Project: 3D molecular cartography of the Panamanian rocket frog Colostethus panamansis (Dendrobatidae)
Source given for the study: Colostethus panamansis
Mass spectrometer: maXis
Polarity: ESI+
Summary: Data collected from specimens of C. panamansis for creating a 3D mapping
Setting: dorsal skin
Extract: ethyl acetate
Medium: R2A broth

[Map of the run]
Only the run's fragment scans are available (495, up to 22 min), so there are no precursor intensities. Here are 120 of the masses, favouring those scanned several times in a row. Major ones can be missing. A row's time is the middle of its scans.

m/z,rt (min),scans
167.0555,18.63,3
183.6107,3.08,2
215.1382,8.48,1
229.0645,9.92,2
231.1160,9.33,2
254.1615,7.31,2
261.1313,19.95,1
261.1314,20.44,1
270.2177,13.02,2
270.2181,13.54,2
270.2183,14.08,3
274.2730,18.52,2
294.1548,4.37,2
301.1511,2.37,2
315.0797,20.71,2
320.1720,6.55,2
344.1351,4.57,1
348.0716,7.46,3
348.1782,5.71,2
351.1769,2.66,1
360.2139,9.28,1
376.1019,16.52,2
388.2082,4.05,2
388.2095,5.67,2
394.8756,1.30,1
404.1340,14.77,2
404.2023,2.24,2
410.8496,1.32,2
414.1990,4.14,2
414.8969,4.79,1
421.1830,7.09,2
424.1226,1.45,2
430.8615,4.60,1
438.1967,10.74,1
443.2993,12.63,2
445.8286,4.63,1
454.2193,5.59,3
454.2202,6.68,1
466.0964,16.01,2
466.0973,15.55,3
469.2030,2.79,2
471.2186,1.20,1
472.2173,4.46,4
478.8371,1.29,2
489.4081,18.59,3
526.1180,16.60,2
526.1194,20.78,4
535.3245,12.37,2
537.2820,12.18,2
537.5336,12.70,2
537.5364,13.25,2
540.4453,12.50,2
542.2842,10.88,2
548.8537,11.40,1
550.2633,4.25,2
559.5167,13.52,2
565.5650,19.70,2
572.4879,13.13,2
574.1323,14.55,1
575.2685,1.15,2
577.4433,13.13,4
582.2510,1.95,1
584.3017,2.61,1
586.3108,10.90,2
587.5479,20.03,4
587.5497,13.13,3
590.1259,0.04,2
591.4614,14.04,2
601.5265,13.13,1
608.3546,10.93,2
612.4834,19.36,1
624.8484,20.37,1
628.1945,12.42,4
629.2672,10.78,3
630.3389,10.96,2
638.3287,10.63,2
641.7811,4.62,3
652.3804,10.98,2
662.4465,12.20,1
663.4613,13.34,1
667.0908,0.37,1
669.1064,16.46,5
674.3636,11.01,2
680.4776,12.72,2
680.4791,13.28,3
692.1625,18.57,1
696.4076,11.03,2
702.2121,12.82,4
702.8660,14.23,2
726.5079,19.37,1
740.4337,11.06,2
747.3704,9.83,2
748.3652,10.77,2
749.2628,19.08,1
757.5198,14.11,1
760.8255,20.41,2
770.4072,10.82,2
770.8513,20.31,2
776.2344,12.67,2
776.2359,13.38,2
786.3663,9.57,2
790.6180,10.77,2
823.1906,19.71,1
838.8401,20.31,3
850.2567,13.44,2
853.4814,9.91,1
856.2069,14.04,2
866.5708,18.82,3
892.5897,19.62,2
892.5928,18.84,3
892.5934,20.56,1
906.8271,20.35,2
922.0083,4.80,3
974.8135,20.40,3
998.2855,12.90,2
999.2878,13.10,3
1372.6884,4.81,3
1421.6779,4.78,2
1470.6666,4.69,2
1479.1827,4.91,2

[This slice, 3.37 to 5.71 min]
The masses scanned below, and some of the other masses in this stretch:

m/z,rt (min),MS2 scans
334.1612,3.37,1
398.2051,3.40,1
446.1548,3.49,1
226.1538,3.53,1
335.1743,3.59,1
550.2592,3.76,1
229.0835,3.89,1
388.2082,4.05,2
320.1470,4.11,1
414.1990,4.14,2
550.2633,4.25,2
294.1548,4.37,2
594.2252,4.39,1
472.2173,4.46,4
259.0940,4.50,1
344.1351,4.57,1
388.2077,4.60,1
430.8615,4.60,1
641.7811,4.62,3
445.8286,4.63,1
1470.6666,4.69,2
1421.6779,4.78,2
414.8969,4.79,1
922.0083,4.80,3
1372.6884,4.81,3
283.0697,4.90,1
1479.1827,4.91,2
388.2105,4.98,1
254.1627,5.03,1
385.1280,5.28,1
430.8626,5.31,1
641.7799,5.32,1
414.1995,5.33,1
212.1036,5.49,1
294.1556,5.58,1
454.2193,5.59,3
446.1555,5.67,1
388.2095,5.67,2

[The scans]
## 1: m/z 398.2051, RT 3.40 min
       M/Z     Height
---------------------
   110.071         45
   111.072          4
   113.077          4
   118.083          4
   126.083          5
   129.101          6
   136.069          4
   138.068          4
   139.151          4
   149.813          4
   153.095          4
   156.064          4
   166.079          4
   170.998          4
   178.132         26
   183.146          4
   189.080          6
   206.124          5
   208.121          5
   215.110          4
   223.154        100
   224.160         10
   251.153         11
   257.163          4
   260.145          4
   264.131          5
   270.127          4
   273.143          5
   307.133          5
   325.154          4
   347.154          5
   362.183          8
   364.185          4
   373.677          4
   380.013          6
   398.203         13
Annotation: Best ion formula, uncertain: C17H28N5O6+.
Annotated peaks: 110.071 C5H8N3+; 178.132 C10H16N3+; 206.124 C6H16N5O3+ (loss of C11H12O3); 224.160 C8H22N3O4+ (loss of C9H6N2O2); 251.153 C12H19N4O2+ (loss of C5H9NO4); 264.131 C8H18N5O5+ (loss of C9H10O); 273.143 C12H21N2O5+ (loss of C5H7N3O); 362.183 C17H24N5O4+ (loss of 2 H2O); 398.203 C17H28N5O6+ (precursor)
Possible structures for C17H27N5O6 [M+H]+ (probability): CC(C)CC(NC(=O)C(N)Cc1cnc[nH]1)C(=O)NC(CCC(=O)O)C(=O)O: 0.15; CCC(C)C(NC(=O)C(N)Cc1cnc[nH]1)C(=O)NC(CCC(=O)O)C(=O)O: 0.12; CC(C)CC(N)C(=O)NC(Cc1cnc[nH]1)C(=O)NC(CCC(=O)O)C(=O)O: 0.06; CCC(C)C(NC(=O)C(Cc1cnc[nH]1)NC(=O)C(N)CCC(=O)O)C(=O)O: 0.04; CCC(C)C(NC(=O)C(N)Cc1cnc[nH]1)C(=O)NC(CC(=O)O)C(=O)OC (in silico): 0.03; something else: 0.60

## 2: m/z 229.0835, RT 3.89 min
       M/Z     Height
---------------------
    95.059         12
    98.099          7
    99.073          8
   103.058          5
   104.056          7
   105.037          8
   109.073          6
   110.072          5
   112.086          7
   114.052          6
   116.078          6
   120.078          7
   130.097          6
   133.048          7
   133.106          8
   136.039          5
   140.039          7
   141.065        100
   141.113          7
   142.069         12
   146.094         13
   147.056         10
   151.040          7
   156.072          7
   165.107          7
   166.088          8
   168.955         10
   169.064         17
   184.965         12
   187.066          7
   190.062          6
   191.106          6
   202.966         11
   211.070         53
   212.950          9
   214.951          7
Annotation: Mass differences fit C2H4O2 to 169.064. Ranked ion formulas (unconfirmed): C9H13N2O5+ 0.46.

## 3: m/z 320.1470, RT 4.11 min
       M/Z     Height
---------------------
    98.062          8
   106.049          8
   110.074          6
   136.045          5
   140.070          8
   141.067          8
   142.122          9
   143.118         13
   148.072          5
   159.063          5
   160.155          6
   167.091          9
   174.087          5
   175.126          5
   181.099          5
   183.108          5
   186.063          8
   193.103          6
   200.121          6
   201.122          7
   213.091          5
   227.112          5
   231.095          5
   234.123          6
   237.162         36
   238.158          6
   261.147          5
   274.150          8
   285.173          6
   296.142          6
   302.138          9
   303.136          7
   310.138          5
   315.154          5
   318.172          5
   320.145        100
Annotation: Mass differences fit H2O to 302.138, C6H10O4 to 174.087. Small ions: 160.155 C6H18N5+, 106.049 C3H8NO3+, 98.062 C5H8NO+.

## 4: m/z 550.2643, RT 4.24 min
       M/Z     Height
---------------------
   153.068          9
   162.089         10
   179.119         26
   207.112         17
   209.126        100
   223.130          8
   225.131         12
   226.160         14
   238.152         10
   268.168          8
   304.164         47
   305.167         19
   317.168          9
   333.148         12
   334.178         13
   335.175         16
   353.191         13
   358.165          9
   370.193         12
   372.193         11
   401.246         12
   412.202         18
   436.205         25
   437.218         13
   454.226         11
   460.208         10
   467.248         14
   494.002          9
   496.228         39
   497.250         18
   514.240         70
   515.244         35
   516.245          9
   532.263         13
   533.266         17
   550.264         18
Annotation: Mass differences fit 2 H2O to 514.240, C12H20O10 to 226.160.

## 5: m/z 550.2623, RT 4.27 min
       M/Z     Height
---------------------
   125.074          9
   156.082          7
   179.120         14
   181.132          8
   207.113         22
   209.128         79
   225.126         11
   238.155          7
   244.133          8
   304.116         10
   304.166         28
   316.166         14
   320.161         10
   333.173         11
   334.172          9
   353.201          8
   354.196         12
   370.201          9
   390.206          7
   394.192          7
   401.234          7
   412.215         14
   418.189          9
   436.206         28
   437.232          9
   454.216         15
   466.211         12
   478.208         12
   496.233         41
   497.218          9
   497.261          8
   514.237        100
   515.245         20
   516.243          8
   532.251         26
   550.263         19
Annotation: Mass differences fit H2O to 532.251, 2 H2O to 514.237, 3 H2O to 496.233. Ranked ion formulas (unconfirmed): C28H41NO8P+ 0.81. Top candidate: [M+H]+ of C28H40NO8P. Under C28H41NO8P+: assigned ions: 532.251 C28H39NO7P+, 514.237 C28H37NO6P+, 466.211 C27H33NO4P+, 454.216 C26H33NO4P+, 412.215 C24H30NO5+, 316.166 C15H27NO4P+, 238.155 C10H25NO3P+, 209.128 C9H22O3P+, 207.113 C9H20O3P+, 156.082 C11H10N+.

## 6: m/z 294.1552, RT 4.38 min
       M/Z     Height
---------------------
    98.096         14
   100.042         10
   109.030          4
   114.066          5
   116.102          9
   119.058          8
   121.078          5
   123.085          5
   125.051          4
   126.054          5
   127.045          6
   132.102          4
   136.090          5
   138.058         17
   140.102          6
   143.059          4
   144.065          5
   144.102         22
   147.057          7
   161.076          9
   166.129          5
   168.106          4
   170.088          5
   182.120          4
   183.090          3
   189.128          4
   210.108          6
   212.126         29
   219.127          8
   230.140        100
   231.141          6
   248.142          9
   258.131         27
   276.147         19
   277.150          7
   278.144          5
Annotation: Likely formula C12H23NO7 ([M+H]+, ion C12H24NO7+).
Annotated peaks: 98.096 C6H12N+ (loss of C6H12O7); 109.030 C6H5O2+; 126.054 C6H8NO2+; 132.102 C6H14NO2+ (loss of C6H10O5); 144.065 C6H10NO3+ (loss of C6H14O4); 144.102 C7H14NO2+ (loss of C5H10O5); 212.126 C11H18NO3+; 230.140 C11H20NO4+ (loss of CH2O2 + H2O); 258.131 C12H20NO5+ (loss of 2 H2O); 276.147 C12H22NO6+ (loss of H2O)

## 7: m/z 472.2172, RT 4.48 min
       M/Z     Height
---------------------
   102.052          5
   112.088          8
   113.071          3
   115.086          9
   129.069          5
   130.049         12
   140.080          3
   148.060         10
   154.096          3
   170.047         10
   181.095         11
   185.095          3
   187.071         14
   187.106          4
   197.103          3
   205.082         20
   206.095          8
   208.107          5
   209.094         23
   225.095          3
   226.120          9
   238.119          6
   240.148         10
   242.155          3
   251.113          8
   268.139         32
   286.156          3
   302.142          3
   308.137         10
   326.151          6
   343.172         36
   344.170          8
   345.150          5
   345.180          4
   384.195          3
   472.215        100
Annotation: Mass differences fit C5H7NO3 to 343.172. Small ions: 115.086 C5H11N2O+.

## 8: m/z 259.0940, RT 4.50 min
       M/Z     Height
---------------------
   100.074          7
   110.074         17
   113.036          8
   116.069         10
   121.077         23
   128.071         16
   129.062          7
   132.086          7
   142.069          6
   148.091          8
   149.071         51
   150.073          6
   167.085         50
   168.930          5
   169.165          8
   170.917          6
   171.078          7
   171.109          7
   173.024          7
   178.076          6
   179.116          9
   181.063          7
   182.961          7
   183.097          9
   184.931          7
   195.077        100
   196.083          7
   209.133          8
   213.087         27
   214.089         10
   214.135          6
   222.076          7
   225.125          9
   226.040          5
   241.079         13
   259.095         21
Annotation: Best ion formula, uncertain: C10H15N2O6+.
Annotated peaks: 113.036 C4H5N2O2+ (loss of C6H10O4); 116.069 C5H10NO2+ (loss of C5H5NO4); 121.077 C7H9N2+ (loss of C3H6O6); 128.071 C6H10NO2+ (loss of C4H5NO4); 149.071 C8H9N2O+ (loss of C2H6O5); 171.078 C7H11N2O3+ (loss of C3H4O3); 195.077 C9H11N2O3+ (loss of CH2O2 + H2O); 213.087 C9H13N2O4+ (loss of CH2O2); 259.095 C10H15N2O6+ (precursor)

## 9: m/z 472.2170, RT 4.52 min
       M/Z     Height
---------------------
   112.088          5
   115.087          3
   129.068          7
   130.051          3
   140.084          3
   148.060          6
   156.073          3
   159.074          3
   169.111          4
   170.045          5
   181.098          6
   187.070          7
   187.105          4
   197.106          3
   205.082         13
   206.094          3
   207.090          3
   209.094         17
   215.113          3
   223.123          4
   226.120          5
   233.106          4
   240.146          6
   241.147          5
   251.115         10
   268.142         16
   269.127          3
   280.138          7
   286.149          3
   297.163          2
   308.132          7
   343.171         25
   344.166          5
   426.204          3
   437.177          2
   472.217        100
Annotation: Mass differences fit C5H7NO3 to 343.171. Small ions: 115.087 C5H11N2O+.

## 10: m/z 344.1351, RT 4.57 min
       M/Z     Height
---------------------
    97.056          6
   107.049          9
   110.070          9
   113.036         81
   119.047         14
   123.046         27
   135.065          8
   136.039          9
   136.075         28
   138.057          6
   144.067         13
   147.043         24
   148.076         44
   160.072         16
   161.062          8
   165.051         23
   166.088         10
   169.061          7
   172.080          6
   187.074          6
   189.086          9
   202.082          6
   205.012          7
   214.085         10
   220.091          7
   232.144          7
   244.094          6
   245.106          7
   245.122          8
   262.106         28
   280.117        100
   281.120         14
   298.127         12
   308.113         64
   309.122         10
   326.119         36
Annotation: Likely N-Fructosyl tyrosine, O=C(O)C(Cc1ccc(O)cc1)NCC1(O)OC(CO)C(O)C1O or a close isomer (C15H21NO8, [M+H]+). Likely class: Carboxylic acids and derivatives.
Annotated peaks: 107.049 C7H7O+; 119.047 C8H7O+; 123.046 C7H7O2+; 135.065 C5H11O4+; 136.039 C7H6NO2+; 136.075 C8H10NO+; 138.057 C7H8NO2+; 144.067 C6H10NO3+; 147.043 C9H7O2+ (loss of C6H15NO6); 148.076 C9H10NO+ (loss of C6H12O7); 166.088 C9H12NO2+ (loss of C6H10O6); 187.074 C12H11O2+; 214.085 C13H12NO2+; 262.106 C14H16NO4+; 280.117 C14H18NO5+ (loss of CH2O2 + H2O); 298.127 C14H20NO6+ (loss of CH2O2); 308.113 C15H18NO6+ (loss of 2 H2O)
Possible structures for C15H21NO8 [M+H]+ (probability): N-(1-deoxy-fructopyranos-1-yl)-tyrosine betaine, O=C(O)C(Cc1ccc(O)cc1)NCC1(O)OCC(O)C(O)C1O: 0.16; N-Fructosyl tyrosine, O=C(O)C(Cc1ccc(O)cc1)NCC1(O)OC(CO)C(O)C1O: 0.16; O=C(O)C(Cc1ccc(O)cc1)NCC(=O)C(O)C(O)C(O)CO: 0.04; something else: 0.64

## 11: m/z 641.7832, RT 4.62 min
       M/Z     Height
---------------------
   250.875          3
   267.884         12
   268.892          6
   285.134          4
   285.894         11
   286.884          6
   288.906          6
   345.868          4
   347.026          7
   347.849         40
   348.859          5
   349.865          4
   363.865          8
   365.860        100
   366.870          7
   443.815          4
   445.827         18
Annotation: Reads as inorganic or metal-containing ion.

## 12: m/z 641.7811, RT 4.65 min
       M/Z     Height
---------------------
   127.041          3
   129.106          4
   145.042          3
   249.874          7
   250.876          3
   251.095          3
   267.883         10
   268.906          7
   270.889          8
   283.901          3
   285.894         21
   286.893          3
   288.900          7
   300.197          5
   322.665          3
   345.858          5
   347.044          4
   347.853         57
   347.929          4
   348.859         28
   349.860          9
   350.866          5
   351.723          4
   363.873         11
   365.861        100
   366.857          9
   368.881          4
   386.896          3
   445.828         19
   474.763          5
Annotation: Reads as inorganic or metal-containing ion. This scan alone may not settle the call.

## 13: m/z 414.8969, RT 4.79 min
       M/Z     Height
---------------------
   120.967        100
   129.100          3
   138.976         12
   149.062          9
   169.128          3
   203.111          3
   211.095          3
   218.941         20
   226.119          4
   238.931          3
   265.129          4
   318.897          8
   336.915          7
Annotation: Reads as inorganic or metal-containing ion.

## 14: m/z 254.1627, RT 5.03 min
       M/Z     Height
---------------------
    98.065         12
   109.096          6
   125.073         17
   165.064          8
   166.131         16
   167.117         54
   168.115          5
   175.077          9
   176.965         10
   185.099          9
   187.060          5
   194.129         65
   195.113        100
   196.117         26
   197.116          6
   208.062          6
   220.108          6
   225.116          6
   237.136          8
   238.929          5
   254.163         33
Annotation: Likely formula C11H19N5O2 ([M+H]+, ion C11H20N5O2+). Likely class: Carboxylic acids and derivatives.
Annotated peaks: 167.117 C9H15N2O+ (loss of C2H5N3O); 194.129 C10H16N3O+ (loss of CH4N2O); 195.113 C10H15N2O2+ (loss of CH5N3); 237.136 C11H17N4O2+ (loss of NH3); 254.163 C11H20N5O2+ (precursor)
Possible structures for C11H19N5O2 [M+H]+ (probability): Verpacamide A, NC(N)=NCCCC1NC(=O)C2CCCN2C1=O: 0.39; something else: 0.61

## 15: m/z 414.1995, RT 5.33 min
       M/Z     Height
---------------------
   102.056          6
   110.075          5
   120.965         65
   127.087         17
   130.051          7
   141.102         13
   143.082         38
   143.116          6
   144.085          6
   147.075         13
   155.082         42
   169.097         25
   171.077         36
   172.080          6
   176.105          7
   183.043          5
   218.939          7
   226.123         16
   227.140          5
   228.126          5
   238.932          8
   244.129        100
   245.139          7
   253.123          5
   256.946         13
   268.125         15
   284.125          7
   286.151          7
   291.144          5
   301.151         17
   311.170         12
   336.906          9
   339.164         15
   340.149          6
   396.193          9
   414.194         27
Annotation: Mass differences fit C2H5NO2 to 339.164. Small ions: 102.056 C4H8NO2+.

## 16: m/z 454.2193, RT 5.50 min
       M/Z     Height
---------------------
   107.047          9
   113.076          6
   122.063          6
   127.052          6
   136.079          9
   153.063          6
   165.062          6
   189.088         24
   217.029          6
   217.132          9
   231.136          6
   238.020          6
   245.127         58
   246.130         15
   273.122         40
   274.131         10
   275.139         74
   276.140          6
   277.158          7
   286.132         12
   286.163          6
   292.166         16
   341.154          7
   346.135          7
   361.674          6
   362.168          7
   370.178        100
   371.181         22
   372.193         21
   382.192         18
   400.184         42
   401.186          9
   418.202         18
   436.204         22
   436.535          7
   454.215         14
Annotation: Mass differences fit 3 H2O to 400.184, C6H10O5 to 292.166.

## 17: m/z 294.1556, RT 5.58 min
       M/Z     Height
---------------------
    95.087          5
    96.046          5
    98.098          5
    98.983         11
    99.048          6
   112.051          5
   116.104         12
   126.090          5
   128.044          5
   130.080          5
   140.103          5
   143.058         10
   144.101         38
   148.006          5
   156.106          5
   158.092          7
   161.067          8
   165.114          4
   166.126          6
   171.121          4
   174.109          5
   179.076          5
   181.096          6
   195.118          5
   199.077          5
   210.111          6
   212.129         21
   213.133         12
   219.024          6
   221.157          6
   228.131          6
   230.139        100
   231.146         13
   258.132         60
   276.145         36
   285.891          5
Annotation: Likely formula C12H23NO7 ([M+H]+, ion C12H24NO7+).
Annotated peaks: 95.087 C7H11+ (loss of C5H13NO7); 96.046 C5H6NO+; 98.098 C6H12N+ (loss of C6H12O7); 126.090 C7H12NO+ (loss of C5H12O6); 144.101 C7H14NO2+ (loss of C5H10O5); 210.111 C11H16NO3+; 212.129 C11H18NO3+; 230.139 C11H20NO4+ (loss of CH2O2 + H2O); 258.132 C12H20NO5+ (loss of 2 H2O); 276.145 C12H22NO6+ (loss of H2O)

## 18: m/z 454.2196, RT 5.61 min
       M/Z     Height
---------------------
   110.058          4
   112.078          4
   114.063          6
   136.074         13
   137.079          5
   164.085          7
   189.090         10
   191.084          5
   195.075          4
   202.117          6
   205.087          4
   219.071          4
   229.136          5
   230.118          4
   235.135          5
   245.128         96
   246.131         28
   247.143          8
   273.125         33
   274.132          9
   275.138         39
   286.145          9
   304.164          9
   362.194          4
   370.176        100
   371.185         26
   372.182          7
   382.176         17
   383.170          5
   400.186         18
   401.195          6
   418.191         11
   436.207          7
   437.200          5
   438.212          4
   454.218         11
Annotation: Mass differences fit 3 H2O to 400.186. Ranked ion formulas (unconfirmed): C21H32N3O8+ 0.28.

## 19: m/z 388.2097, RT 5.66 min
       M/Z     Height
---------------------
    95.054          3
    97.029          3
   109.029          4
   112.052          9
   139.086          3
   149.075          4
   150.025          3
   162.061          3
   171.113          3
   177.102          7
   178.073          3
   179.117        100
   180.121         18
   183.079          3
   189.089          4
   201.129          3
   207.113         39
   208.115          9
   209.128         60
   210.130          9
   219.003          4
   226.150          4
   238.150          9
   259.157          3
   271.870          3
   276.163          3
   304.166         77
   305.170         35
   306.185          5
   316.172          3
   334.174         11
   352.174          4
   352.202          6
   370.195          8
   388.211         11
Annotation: Ranked ion formulas (unconfirmed): C17H30N3O7+ 0.27.

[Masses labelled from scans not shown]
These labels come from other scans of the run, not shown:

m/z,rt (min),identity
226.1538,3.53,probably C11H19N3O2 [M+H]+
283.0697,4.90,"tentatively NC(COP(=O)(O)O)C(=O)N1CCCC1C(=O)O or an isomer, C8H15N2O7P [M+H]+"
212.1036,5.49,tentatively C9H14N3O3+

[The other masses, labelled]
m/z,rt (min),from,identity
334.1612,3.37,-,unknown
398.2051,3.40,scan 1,tentatively C17H28N5O6+
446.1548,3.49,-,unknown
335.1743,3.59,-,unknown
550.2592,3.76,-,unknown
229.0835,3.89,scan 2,unknown
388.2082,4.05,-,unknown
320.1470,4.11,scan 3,unknown
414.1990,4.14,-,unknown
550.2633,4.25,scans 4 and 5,unknown
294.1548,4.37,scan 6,probably C12H23NO7 [M+H]+
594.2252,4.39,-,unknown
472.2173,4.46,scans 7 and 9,unknown
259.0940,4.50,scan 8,tentatively C10H15N2O6+
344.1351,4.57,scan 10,"likely N-Fructosyl tyrosine or an isomer, C15H21NO8 [M+H]+"
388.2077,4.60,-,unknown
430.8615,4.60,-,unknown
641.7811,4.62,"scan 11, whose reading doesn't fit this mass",unknown
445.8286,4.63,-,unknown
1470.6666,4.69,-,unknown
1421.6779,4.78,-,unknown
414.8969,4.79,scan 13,probably an inorganic or metal-containing ion
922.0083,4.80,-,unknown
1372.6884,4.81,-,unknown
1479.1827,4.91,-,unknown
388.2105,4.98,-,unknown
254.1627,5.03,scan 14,probably C11H19N5O2 [M+H]+
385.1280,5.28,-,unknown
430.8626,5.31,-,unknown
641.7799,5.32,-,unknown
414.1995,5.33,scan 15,unknown
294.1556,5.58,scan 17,probably C12H23NO7 [M+H]+
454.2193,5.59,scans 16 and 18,unknown
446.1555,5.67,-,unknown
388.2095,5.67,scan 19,unknown